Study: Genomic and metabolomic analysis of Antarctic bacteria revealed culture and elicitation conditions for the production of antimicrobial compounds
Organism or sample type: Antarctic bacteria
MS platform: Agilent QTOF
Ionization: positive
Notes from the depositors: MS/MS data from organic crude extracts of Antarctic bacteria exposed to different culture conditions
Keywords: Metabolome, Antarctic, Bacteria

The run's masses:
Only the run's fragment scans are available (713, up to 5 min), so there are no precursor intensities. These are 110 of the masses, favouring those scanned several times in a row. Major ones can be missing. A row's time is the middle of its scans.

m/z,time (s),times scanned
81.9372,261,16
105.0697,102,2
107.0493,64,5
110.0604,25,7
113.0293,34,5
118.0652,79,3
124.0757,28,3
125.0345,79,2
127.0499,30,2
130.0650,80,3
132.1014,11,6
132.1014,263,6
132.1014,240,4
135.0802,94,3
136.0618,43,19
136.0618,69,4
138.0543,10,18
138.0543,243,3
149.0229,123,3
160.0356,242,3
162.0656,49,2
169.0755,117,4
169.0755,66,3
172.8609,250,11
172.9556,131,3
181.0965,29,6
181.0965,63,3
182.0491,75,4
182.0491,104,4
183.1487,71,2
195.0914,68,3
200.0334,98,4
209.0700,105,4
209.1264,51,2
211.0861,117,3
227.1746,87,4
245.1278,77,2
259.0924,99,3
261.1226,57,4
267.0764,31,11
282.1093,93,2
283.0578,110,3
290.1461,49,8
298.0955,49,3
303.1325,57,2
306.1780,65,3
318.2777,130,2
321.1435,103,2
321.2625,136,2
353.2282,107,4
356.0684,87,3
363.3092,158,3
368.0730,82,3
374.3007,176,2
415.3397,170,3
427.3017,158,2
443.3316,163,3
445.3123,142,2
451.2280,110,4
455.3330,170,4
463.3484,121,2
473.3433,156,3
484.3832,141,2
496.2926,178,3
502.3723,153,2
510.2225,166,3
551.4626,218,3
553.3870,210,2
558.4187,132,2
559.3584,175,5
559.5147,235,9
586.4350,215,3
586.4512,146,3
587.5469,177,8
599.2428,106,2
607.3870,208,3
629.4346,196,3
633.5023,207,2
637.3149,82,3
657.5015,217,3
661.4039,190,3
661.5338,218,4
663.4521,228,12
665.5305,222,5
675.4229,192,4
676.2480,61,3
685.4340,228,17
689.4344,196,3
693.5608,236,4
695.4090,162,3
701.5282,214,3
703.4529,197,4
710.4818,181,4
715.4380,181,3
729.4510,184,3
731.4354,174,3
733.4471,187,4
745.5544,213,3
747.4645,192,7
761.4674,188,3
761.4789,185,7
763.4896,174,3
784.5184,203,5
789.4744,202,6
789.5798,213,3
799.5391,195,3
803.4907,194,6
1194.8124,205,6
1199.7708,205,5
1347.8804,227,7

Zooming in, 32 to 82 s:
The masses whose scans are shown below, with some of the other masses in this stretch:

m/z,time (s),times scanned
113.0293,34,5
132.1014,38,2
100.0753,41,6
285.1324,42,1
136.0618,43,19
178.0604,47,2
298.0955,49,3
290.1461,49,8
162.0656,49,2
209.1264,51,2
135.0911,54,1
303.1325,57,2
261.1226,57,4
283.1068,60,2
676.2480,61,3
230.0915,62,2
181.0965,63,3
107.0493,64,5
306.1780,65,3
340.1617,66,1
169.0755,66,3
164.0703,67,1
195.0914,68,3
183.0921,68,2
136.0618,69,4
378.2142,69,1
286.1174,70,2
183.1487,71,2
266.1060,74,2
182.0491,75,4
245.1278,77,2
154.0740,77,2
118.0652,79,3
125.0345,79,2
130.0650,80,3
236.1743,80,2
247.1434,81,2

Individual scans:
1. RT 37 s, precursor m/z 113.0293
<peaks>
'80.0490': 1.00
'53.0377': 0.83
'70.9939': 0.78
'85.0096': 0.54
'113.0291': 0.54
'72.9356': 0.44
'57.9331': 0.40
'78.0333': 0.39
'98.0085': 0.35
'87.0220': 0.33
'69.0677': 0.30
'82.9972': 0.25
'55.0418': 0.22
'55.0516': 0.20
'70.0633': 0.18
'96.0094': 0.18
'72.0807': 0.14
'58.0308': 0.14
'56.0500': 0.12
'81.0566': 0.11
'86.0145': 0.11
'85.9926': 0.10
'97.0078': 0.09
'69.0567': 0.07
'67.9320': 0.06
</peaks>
No formula scored well. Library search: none.

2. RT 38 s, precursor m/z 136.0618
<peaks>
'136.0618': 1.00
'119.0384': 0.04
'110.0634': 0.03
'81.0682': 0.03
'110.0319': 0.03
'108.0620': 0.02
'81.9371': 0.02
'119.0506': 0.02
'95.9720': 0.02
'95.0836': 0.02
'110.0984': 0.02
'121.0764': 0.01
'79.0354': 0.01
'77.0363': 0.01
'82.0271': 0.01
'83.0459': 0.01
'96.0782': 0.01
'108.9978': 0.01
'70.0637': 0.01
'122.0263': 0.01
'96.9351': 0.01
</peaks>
The ion is C5H6N5+. This scan alone may not settle the call.

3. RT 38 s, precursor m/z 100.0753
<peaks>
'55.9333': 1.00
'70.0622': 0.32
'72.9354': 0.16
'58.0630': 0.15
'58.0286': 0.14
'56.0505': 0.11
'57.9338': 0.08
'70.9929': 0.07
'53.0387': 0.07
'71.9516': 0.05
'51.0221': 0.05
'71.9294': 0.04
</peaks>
The ion is C5H10NO+. Some main peaks are unassigned, so the spectrum may be mixed.

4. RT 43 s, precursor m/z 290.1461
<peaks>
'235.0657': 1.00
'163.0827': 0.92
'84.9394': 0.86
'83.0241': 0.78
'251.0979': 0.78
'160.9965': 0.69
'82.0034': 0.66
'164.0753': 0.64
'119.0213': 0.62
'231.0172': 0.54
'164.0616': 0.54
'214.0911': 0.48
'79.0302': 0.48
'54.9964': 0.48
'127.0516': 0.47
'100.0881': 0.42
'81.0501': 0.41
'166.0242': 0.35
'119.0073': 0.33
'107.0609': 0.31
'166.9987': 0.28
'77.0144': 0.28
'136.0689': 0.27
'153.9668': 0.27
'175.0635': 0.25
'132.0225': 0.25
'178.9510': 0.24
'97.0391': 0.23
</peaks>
Fragments with one fitting formula: 83.0241 C3H3N2O+. No formula scored well. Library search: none.

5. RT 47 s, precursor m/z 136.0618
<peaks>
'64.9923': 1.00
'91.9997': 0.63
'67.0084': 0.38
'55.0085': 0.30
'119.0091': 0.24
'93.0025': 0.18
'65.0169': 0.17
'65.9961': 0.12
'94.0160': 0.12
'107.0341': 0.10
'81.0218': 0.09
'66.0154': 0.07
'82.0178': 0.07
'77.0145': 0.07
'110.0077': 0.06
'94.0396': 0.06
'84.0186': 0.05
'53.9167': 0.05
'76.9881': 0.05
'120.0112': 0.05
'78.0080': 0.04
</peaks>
Ion formula probably C5H6N5+. Some main peaks are unassigned, so the spectrum may be mixed.

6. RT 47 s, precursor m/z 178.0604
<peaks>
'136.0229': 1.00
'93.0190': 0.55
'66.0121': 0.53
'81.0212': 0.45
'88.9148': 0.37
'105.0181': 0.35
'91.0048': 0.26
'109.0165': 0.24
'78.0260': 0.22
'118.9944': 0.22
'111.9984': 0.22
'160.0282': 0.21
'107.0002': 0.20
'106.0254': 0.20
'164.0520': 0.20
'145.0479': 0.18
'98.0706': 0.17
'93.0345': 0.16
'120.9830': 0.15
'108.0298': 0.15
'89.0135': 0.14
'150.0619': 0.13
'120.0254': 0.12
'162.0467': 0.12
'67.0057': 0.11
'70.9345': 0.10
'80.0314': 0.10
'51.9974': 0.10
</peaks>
Ion formula probably C8H8N3O2+. This scan alone may not settle the call. Some main peaks are unassigned, so the spectrum may be mixed.

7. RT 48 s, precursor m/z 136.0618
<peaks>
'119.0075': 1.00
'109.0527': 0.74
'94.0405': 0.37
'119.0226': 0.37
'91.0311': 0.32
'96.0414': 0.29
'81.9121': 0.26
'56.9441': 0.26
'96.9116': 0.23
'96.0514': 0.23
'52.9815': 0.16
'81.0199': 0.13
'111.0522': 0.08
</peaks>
Ion formula probably C5H6N5+. This scan alone may not settle the call.

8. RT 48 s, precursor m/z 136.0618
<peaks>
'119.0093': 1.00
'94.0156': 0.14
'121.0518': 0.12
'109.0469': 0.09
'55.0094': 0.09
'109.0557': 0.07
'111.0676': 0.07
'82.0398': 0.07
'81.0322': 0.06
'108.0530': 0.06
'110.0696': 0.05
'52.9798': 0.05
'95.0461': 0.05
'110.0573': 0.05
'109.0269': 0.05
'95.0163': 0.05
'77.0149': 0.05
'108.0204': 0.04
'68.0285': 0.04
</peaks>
Ion formula probably C5H6N5+. This scan alone may not settle the call. Some main peaks are unassigned, so the spectrum may be mixed.

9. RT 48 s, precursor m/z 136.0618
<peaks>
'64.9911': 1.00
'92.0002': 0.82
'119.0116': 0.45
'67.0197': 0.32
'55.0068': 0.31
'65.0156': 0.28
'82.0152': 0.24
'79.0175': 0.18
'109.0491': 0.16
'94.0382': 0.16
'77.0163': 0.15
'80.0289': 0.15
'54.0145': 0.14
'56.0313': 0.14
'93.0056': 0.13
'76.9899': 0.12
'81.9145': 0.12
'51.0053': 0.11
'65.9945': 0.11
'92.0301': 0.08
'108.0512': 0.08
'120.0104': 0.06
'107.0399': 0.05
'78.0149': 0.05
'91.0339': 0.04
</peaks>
Ion formula probably C5H6N5+. Some main peaks are unassigned, so the spectrum may be mixed.

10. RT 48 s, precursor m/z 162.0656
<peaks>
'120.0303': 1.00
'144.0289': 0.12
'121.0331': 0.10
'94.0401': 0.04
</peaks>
Ion C8H8N3O+, likely [M+H]+ of C8H7N3O; structure open. This scan alone may not settle the call. Confidence 0.90.
Fragment ions:
  94.0401: C4H4N3+
Possible structures for C8H7N3O [M+H]+ (probability):
  12% 4-Acetylimidazo[4,5-c]pyridine, CC(=O)c1nccc2nc[nH]c12
  5% 1-(7H-pyrrolo[2,3-d]pyrimidin-2-yl)ethanone, CC(=O)c1ncc2cc[nH]c2n1
  83% none of these

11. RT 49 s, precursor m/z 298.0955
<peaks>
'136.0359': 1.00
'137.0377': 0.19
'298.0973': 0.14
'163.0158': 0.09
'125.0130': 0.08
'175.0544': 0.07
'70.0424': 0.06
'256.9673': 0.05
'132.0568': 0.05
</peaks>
Likely 5'-methylthioadenosine, CSCC1OC(n2cnc3c(N)ncnc32)C(O)C1O (C11H15N5O3S, [M+H]+). Confidence 0.87. Class: 5'-deoxyribonucleosides. This scan alone may not settle the call.
Fragment ions:
  163.0158: C4H7N2O3S+
  175.0544: C6H11N2O2S+
  298.0973: precursor
Possible structures for C11H15N5O3S [M+H]+ (probability):
  87% 5'-methylthioadenosine, CSCC1OC(n2cnc3c(N)ncnc32)C(O)C1O
  13% none of these

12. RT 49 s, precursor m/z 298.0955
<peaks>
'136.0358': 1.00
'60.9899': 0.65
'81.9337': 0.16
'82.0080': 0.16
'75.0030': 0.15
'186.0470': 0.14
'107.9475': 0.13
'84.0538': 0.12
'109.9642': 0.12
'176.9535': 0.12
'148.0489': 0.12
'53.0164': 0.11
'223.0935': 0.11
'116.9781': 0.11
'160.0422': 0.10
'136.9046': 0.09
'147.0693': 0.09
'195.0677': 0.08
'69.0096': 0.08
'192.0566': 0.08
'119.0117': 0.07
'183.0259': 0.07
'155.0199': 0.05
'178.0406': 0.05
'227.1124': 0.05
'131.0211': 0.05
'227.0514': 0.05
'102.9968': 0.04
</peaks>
The ion is C11H16N5O3S+. This scan alone may not settle the call. Some main peaks are unassigned, so the spectrum may be mixed.

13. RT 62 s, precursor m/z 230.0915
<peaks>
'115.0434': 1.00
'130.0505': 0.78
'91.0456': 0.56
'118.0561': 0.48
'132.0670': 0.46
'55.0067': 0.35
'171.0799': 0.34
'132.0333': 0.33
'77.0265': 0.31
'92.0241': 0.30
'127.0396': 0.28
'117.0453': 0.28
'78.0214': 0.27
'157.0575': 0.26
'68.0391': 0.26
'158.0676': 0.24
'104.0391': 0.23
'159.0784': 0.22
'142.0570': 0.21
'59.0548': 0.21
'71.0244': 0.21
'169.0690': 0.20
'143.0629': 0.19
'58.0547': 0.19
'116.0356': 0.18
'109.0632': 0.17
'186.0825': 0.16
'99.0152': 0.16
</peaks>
Mass differences fit C6H10O5 to 68.0391. Fragments with one fitting formula: 71.0244 C2H3N2O+. No formula scored well. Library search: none.

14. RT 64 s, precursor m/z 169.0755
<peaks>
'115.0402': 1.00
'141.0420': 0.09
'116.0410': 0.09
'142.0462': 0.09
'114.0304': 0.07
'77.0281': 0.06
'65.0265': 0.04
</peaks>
Ion C11H9N2+, likely [M+H]+ of C11H8N2; structure open. Confidence 0.96.
Possible structures for C11H8N2 [M+H]+ (probability):
  38% Norharman, c1ccc2c(c1)[nH]c1cnccc12
  5% 5-Carboline, c1ccc2c(c1)[nH]c1ccncc12
  4% Carboline, c1ccc2c(c1)[nH]c1ncccc12
  3% N#CC1C2=CC=NC2=CC2=CCC21
  50% none of these

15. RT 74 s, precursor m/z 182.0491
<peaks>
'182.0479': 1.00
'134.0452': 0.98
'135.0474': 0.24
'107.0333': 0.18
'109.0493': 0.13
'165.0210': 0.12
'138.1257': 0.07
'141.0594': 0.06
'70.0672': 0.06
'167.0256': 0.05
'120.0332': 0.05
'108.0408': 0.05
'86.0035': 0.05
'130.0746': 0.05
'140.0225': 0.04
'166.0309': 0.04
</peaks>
Tentatively 6-Methylthioguanine, CSc1nc(N)nc2[nH]cnc12 or a related isomer (C6H7N5S, [M+H]+). Confidence 0.61.
Fragment ions:
  107.0333: C4H3N4+
  109.0493: C4H5N4+
  134.0452: C5H4N5+
  165.0210: C6H5N4S+
  182.0479: precursor
Possible structures for C6H7N5S [M+H]+ (probability):
  35% 6-Methylthioguanine, CSc1nc(N)nc2[nH]cnc12
  10% 2-methylsulfanyl-7H-purin-6-amine, CSc1nc(N)c2[nH]cnc2n1
  55% none of these

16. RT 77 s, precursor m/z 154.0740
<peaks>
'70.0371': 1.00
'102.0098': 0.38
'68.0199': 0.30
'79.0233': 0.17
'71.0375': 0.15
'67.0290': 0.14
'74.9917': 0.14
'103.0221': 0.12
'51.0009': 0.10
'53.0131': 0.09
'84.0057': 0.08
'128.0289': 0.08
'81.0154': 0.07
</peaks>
Fragments with one fitting formula: 67.0290 C3H3N2+. No formula scored well. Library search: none.

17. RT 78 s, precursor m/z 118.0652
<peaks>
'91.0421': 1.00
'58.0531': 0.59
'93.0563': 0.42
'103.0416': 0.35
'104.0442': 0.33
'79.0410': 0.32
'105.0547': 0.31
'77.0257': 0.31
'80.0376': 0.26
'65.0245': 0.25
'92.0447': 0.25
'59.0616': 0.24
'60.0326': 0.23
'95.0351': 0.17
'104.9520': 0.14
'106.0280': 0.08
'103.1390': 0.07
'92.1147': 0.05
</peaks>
The ion is C8H8N+. This scan alone may not settle the call. Confidence 0.90.

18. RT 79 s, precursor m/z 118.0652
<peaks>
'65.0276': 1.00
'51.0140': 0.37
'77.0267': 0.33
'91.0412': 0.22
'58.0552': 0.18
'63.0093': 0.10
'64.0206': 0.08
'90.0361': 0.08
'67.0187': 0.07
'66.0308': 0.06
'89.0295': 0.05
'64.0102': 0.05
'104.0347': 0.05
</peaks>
Ion formula probably C8H8N+. This ion alone may not settle the call. Some main peaks are unassigned, so the spectrum may be mixed.

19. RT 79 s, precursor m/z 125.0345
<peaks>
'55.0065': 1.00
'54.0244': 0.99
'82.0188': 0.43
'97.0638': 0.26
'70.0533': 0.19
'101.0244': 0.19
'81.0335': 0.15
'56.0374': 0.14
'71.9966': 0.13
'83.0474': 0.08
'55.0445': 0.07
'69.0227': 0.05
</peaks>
Ion formula probably C8H6Na+. This ion alone may not settle the call. Some main peaks are unassigned, so the spectrum may be mixed.

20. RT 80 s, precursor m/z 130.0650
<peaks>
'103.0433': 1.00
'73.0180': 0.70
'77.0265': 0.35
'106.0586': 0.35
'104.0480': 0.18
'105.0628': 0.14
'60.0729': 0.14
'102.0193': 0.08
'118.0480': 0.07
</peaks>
The ion is C9H8N+. This scan alone may not settle the call.

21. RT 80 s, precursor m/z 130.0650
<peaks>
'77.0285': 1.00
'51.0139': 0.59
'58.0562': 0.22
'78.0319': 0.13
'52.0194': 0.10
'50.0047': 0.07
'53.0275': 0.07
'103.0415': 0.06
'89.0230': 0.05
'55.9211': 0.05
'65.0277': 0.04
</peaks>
The ion is C9H8N+. This scan alone may not settle the call. Some main peaks are unassigned, so the spectrum may be mixed.

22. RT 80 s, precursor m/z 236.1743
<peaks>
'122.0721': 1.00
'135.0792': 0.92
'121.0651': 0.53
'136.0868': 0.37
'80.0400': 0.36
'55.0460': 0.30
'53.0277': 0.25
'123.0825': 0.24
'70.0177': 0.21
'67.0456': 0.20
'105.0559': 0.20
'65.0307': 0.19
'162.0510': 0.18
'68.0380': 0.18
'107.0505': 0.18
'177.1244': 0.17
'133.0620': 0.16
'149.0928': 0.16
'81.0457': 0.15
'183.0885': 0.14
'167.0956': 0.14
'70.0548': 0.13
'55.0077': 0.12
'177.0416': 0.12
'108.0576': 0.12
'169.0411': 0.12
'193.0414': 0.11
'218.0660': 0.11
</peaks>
Formula candidates: C13H22N3O+ 0.22. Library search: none.

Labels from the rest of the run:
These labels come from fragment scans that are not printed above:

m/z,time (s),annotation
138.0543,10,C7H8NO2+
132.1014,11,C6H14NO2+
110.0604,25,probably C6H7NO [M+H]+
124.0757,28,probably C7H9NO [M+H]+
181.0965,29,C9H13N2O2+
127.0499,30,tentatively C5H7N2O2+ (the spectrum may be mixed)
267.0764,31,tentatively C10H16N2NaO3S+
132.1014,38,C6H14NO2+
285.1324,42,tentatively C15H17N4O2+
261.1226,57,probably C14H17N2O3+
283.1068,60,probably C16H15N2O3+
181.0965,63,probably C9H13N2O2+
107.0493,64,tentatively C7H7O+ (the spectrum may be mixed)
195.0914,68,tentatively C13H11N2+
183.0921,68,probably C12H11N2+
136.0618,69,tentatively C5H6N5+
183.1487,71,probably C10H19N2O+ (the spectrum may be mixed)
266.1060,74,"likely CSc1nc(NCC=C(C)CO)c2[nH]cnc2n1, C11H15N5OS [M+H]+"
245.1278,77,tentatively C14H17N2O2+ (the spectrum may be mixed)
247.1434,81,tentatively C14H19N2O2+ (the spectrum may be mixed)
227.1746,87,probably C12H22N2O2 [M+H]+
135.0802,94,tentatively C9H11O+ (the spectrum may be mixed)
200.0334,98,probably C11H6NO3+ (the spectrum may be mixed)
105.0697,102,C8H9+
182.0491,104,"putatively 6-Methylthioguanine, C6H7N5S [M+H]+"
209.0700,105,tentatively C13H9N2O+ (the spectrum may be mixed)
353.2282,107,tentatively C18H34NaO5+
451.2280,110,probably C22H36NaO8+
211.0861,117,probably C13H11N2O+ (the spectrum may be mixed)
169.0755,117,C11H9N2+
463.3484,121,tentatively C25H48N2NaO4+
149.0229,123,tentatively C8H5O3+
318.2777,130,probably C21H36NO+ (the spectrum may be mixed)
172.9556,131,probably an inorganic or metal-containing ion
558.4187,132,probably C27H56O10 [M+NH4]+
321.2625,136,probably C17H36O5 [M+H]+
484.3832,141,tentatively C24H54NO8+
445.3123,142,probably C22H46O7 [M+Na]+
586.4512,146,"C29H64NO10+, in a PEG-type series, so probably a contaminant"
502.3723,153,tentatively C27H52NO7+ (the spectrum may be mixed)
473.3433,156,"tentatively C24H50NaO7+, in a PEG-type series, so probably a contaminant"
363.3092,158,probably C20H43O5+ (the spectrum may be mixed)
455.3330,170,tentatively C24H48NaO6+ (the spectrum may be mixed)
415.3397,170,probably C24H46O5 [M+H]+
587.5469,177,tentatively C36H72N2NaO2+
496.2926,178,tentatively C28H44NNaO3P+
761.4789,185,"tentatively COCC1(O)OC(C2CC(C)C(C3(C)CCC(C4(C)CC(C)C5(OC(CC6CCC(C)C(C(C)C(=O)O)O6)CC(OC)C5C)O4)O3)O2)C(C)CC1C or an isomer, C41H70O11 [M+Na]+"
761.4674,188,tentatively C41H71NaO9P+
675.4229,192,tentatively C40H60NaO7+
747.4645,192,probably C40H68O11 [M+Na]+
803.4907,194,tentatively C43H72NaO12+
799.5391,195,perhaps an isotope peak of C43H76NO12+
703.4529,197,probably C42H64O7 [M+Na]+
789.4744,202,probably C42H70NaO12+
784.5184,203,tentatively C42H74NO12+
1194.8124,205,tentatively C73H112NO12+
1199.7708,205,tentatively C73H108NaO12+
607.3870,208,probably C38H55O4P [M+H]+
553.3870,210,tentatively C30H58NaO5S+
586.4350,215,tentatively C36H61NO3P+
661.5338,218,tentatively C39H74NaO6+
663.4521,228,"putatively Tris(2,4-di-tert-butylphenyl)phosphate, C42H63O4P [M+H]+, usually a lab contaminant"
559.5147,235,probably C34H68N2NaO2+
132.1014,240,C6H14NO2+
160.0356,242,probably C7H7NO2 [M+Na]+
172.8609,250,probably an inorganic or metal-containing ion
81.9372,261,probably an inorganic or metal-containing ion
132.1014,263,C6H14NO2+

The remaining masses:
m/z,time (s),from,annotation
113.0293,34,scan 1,unknown
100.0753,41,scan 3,probably C5H10NO+ (the spectrum may be mixed)
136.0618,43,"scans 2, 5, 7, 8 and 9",probably C5H6N5+
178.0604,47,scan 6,tentatively C8H8N3O2+ (the spectrum may be mixed)
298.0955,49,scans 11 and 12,"likely 5'-methylthioadenosine, C11H15N5O3S [M+H]+"
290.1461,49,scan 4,unknown
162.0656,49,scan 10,probably C8H7N3O [M+H]+
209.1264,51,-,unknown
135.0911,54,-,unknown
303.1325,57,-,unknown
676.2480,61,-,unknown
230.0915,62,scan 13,unknown
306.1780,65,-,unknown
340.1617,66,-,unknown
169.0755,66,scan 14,probably C11H8N2 [M+H]+
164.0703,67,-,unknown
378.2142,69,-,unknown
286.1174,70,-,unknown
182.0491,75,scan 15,"tentatively 6-Methylthioguanine or an isomer, C6H7N5S [M+H]+"
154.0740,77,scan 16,unknown
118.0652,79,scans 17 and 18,probably C8H8N+
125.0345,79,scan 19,tentatively C8H6Na+ (the spectrum may be mixed)
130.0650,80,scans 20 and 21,probably C9H8N+
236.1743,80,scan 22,unknown
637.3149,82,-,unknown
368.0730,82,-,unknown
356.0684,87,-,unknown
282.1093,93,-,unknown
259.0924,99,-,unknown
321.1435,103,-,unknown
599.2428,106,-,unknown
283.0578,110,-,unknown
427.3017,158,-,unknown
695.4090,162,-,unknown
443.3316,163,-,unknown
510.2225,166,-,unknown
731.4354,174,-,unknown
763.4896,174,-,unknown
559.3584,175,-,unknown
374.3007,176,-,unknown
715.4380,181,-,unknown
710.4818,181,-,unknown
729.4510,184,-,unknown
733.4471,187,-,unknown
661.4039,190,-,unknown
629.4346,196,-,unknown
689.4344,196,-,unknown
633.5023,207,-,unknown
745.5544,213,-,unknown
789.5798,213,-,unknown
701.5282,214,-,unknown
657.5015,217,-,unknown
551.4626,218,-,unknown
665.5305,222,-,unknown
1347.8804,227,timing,"probably [2M+Na]+ of the molecule that gives 663.4521 (putatively Tris(2,4-di-tert-butylphenyl)phosphate), usually a lab contaminant"
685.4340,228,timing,"probably [M+Na]+ of the molecule that gives 663.4521 (putatively Tris(2,4-di-tert-butylphenyl)phosphate), usually a lab contaminant"
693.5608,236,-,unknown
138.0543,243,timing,probably [M+H]+ of the molecule that gives 160.0356 (C7H7NO2)

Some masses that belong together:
- At 228 s, 3 masses probably come from one molecule, putatively Tris(2,4-di-tert-butylphenyl)phosphate (C42H63O4P), usually a lab contaminant: 663.4521 [M+H]+, 685.4340 [M+Na]+ and 1347.8804 [2M+Na]+.
- At 242 s, 2 masses probably come from one molecule, C7H7NO2: 160.0356 [M+Na]+ and 138.0543 [M+H]+.